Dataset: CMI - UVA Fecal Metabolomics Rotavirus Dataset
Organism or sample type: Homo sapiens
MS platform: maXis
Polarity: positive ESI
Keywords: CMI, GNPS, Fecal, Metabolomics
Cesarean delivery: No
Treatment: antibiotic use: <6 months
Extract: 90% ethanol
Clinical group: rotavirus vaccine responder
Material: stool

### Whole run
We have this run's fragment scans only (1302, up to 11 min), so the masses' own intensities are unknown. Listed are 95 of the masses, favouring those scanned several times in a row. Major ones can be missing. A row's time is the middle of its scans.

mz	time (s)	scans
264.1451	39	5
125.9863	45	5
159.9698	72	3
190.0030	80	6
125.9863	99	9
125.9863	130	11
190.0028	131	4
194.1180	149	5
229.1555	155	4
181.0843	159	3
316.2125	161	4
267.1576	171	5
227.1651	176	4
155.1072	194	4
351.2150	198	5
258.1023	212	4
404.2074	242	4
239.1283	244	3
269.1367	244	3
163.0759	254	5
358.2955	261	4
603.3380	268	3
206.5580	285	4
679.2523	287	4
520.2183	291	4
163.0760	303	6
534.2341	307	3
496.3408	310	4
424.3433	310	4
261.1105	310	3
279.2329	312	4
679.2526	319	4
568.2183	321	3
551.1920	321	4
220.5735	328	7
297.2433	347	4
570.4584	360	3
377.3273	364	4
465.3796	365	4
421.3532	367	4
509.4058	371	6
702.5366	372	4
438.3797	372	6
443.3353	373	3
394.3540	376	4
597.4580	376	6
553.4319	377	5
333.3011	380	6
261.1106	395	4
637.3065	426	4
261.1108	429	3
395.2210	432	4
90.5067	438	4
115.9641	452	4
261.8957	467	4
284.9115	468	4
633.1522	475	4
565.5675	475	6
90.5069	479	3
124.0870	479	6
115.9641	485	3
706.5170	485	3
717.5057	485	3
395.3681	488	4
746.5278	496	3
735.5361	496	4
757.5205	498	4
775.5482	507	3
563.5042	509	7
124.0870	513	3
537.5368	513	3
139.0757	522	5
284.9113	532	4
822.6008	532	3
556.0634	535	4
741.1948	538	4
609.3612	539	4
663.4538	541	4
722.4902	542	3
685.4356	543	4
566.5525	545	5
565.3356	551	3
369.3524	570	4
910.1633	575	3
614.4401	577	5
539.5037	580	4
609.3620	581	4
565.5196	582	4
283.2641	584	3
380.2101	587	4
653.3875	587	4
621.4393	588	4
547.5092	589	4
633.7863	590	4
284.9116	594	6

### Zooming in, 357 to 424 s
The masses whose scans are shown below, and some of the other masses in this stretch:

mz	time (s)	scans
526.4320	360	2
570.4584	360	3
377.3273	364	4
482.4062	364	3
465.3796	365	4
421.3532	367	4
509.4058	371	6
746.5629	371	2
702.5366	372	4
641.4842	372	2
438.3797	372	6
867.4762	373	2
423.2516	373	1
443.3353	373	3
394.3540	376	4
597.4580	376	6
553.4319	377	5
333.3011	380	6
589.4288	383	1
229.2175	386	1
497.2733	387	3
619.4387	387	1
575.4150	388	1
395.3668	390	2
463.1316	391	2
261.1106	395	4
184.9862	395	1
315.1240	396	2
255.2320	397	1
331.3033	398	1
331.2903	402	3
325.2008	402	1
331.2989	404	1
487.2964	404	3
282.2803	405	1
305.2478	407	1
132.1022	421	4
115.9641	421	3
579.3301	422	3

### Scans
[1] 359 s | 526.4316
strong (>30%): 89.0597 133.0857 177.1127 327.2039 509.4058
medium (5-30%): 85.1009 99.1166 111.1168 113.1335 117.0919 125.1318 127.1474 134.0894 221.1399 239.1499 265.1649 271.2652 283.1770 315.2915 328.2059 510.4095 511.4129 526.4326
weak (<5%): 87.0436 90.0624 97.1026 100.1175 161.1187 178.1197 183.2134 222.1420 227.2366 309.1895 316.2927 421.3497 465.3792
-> Ion C27H60NO8+, likely [M+NH4]+ of C27H56O8; structure open.
Peak assignments: m/z 85.1009 C6H13+; m/z 87.0436 C4H7O2+; m/z 99.1166 C7H15+; m/z 111.1168 C8H15+; m/z 113.1335 C8H17+; m/z 117.0919 C6H13O2+; m/z 125.1318 C9H17+; m/z 127.1474 C9H19+; m/z 227.2366 C15H31O+; m/z 239.1499 C10H23O6+; m/z 265.1649 C12H25O6+; m/z 283.1770 C12H27O7+; m/z 465.3792 C25H53O7+ (loss of C2H7NO); m/z 509.4058 C27H57O8+ (loss of NH3); m/z 526.4326 precursor
Chance of each structure for C27H56O8 [M+NH4]+: CCCCCCCCCCCCCOCCOCCOCCOCCOCCOCCOCCO 23%; CC(C)CCCCCCCCCCOCCOCCOCCOCCOCCOCCOCCO 16%; none of these 61%

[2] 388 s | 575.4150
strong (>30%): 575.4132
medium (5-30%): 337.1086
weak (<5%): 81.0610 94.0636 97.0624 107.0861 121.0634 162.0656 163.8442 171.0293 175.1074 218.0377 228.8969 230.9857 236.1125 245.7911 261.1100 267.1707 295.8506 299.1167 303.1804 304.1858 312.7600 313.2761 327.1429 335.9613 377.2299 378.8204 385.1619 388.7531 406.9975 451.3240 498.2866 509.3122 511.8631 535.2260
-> Best ion formula, uncertain: C29H60NaO9+. This ion alone may not settle the call.

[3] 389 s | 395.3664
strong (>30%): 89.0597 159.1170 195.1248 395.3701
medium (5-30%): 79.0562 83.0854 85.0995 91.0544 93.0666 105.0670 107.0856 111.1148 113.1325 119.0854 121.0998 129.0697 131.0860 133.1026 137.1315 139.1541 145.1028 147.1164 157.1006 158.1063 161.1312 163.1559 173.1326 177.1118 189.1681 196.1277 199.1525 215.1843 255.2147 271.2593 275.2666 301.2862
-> Best ion formula, uncertain: C29H47+. A better scan would help confirm this.

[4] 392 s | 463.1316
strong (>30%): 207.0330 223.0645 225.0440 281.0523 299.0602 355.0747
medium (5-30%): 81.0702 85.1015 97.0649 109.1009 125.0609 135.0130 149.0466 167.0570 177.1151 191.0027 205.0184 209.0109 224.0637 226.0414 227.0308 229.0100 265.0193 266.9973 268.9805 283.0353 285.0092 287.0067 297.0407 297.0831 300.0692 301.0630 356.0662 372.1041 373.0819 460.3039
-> Fragments with one fitting formula: 109.1009 C8H13+, 85.1015 C6H13+, 81.0702 C6H9+. No confident formula. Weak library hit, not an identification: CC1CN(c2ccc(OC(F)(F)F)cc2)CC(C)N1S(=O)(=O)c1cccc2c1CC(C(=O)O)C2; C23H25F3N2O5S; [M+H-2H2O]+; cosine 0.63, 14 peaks.

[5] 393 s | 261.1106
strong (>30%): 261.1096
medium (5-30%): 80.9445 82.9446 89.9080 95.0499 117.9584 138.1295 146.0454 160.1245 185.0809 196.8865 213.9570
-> Best ion formula, uncertain: C13H18NaO4+. A better scan would help confirm this.

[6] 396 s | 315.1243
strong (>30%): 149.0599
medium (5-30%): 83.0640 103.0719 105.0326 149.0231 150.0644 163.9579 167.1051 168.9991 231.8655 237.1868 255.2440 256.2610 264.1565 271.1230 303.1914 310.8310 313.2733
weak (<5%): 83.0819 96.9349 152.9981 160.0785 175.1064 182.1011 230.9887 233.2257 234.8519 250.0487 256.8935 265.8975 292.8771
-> Best ion formula, uncertain: C18H19O5+.
Peak assignments: m/z 149.0231 C8H5O3+; m/z 149.0599 C9H9O2+
Chance of each structure for C18H18O5 [M+H]+: Diethylene glycol dibenzoate, O=C(OCCOCCOC(=O)c1ccccc1)c1ccccc1 43%; none of these 57%

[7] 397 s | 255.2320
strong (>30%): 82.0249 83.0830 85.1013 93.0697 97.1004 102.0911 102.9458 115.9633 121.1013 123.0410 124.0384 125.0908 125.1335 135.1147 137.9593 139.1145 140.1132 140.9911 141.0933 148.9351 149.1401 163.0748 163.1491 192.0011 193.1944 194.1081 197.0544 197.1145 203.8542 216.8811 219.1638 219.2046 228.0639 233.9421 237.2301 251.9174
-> Best ion formula, uncertain: C16H31O2+. Much of the strong signal is not assigned to this ion.

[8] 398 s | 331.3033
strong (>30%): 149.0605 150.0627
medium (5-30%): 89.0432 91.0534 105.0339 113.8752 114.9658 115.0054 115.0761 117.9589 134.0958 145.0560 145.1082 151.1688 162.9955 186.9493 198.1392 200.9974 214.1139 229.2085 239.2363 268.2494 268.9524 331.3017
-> Fragments with one fitting formula: 115.0761 C6H11O2+. No confident formula. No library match.

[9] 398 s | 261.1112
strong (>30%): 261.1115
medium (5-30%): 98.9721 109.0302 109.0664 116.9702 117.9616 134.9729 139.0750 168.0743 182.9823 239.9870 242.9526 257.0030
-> Best ion formula, uncertain: C13H18NaO4+. A better scan would help confirm this.

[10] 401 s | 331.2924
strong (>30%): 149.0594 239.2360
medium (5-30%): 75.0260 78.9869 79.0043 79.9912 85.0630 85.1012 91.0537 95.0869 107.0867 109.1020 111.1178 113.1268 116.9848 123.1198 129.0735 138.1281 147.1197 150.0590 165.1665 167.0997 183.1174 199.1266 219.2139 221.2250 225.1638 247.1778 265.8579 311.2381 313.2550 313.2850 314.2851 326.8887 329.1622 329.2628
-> Fragments with one fitting formula: 111.1178 C8H15+, 109.1020 C8H13+, 91.0537 C7H7+, 85.1012 C6H13+. No confident formula. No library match.

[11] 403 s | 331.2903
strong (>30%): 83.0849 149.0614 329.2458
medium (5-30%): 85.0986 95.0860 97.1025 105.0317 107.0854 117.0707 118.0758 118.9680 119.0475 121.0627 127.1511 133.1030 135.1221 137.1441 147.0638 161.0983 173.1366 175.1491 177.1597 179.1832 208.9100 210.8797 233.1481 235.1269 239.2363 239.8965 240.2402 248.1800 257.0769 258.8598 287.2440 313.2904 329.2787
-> Fragments with one fitting formula: 117.0707 C9H9+, 107.0854 C8H11+, 95.0860 C7H11+, 83.0849 C6H11+. No confident formula. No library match.

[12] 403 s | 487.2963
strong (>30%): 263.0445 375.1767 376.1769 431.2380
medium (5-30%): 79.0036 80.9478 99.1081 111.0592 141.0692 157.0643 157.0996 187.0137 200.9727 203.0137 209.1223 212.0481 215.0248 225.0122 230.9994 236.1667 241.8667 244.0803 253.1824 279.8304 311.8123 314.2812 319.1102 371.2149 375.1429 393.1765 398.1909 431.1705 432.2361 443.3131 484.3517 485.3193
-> Best ion formula, uncertain: C29H44O4P+. A better scan would help confirm this.

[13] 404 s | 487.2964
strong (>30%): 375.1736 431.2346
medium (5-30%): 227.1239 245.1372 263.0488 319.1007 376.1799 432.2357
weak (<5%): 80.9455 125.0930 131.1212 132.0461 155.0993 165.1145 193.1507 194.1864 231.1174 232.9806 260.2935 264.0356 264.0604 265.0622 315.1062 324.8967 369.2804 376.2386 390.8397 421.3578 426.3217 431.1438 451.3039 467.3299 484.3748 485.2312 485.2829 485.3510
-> Ion C29H44O4P+, likely [M+H]+ of C29H43O4P; structure open. A better scan would help confirm this.
Peak assignments: m/z 231.1174 C18H15+; m/z 375.1736 C21H28O4P+; m/z 431.2346 C25H36O4P+ (loss of C4H8)
Chance of each structure for C29H43O4P [M+H]+: CC(C)(C)c1cc2c(c(C(C)(C)C)c1)OP(=O)(O)Oc1c(cc(C(C)(C)C)cc1C(C)(C)C)C2 35%; none of these 65%

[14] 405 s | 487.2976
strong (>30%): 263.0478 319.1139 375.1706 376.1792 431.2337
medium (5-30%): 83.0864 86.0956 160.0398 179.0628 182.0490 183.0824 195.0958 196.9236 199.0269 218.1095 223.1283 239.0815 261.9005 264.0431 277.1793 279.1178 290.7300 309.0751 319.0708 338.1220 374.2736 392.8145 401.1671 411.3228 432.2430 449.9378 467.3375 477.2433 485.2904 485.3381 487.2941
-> Best ion formula, uncertain: C29H44O4P+.
Peak assignments: m/z 83.0864 C6H11+; m/z 263.0478 C13H12O4P+; m/z 375.1706 C21H28O4P+; m/z 376.1792 C21H29O4P+•; m/z 431.2337 C25H36O4P+ (loss of C4H8); m/z 432.2430 C25H37O4P+•; m/z 487.2941 precursor
Chance of each structure for C29H43O4P [M+H]+: CC(C)(C)c1cc2c(c(C(C)(C)C)c1)OP(=O)(O)Oc1c(cc(C(C)(C)C)cc1C(C)(C)C)C2 38%; none of these 62%

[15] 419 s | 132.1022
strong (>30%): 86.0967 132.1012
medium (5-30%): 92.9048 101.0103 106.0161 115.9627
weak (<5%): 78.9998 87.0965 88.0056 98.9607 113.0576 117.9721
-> Tentatively Leucine, CC(C)CC(N)C(=O)O or a related isomer (C6H13NO2, [M+H]+). Class: Carboxylic acids and derivatives.
Peak assignments: m/z 86.0967 C5H12N+ (loss of CH2O2); m/z 132.1012 precursor

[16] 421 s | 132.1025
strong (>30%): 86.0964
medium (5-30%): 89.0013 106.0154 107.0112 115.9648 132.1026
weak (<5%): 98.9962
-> Tentatively Leucine, CC(C)CC(N)C(=O)O or a related isomer (C6H13NO2, [M+H]+).
Peak assignments: m/z 86.0964 C5H12N+ (loss of CH2O2); m/z 132.1026 precursor

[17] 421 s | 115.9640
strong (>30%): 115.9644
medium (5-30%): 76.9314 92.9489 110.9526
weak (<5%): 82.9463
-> Likely inorganic or metal-containing ion.

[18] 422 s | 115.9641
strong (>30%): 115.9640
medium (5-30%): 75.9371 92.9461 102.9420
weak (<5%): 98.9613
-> Likely inorganic or metal-containing ion.

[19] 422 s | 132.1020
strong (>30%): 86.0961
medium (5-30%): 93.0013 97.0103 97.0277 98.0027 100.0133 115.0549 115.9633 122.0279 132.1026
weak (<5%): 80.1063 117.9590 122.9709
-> Tentatively Leucine, CC(C)CC(N)C(=O)O or a related isomer (C6H13NO2, [M+H]+).
Peak assignments: m/z 86.0961 C5H12N+ (loss of CH2O2); m/z 132.1026 precursor

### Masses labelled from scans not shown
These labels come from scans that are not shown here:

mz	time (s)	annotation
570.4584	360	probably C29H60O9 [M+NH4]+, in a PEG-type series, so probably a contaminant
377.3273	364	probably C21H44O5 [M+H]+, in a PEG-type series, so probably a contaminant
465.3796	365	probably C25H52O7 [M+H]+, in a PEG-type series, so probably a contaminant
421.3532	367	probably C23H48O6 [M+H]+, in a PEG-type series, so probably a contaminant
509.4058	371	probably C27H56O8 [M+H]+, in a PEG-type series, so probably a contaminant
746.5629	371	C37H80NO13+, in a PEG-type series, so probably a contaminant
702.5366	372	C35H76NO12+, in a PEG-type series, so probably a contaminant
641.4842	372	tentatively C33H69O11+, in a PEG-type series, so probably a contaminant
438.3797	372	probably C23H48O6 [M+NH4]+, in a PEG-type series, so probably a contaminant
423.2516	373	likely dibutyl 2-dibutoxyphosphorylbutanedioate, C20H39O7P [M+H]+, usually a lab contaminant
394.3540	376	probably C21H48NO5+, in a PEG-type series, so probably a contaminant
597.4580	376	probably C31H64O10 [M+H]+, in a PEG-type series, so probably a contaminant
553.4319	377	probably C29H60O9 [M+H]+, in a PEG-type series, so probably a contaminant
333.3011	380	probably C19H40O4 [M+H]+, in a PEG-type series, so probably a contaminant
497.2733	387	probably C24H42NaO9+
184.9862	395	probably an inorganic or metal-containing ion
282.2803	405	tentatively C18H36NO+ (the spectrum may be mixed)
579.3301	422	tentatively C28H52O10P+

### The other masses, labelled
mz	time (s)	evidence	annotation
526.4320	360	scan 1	probably C27H56O8 [M+NH4]+, in a PEG-type series, so probably a contaminant
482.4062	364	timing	probably [M+NH4]+ of the molecule that gives 465.3796 (C25H52O7), in a PEG-type series, so probably a contaminant
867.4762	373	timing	probably [2M+Na]+ of the molecule that gives 423.2516 (likely dibutyl 2-dibutoxyphosphorylbutanedioate), usually a lab contaminant
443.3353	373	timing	probably [M+Na]+ of the molecule that gives 438.3797 (C23H48O6), in a PEG-type series, so probably a contaminant
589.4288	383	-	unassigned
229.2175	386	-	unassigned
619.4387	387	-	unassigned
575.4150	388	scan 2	tentatively C29H60NaO9+
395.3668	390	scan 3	tentatively C29H47+
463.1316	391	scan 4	unassigned
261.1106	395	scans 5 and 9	tentatively C13H18NaO4+
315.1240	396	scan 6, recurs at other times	tentatively C18H19O5+ (perhaps background, or a peak's tail)
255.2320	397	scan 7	tentatively C16H31O2+ (the spectrum may be mixed)
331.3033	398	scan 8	unassigned
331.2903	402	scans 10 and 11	unassigned
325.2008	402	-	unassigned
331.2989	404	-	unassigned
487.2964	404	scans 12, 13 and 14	probably C29H43O4P [M+H]+
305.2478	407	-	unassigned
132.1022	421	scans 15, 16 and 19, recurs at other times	tentatively Leucine or an isomer, C6H13NO2 [M+H]+ (perhaps background, or a peak's tail)
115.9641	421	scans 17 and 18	probably an inorganic or metal-containing ion

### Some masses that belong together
- At 365 s, 2 masses probably come from one molecule, C25H52O7, in a PEG-type series, so probably a contaminant: 465.3796 [M+H]+ and 482.4062 [M+NH4]+.
- At 372 s, 2 masses probably come from one molecule, C23H48O6, in a PEG-type series, so probably a contaminant: 438.3797 [M+NH4]+ and 443.3353 [M+Na]+.
- At 373 s, 2 masses probably come from one molecule, likely dibutyl 2-dibutoxyphosphorylbutanedioate (C20H39O7P), usually a lab contaminant: 423.2516 [M+H]+ and 867.4762 [2M+Na]+.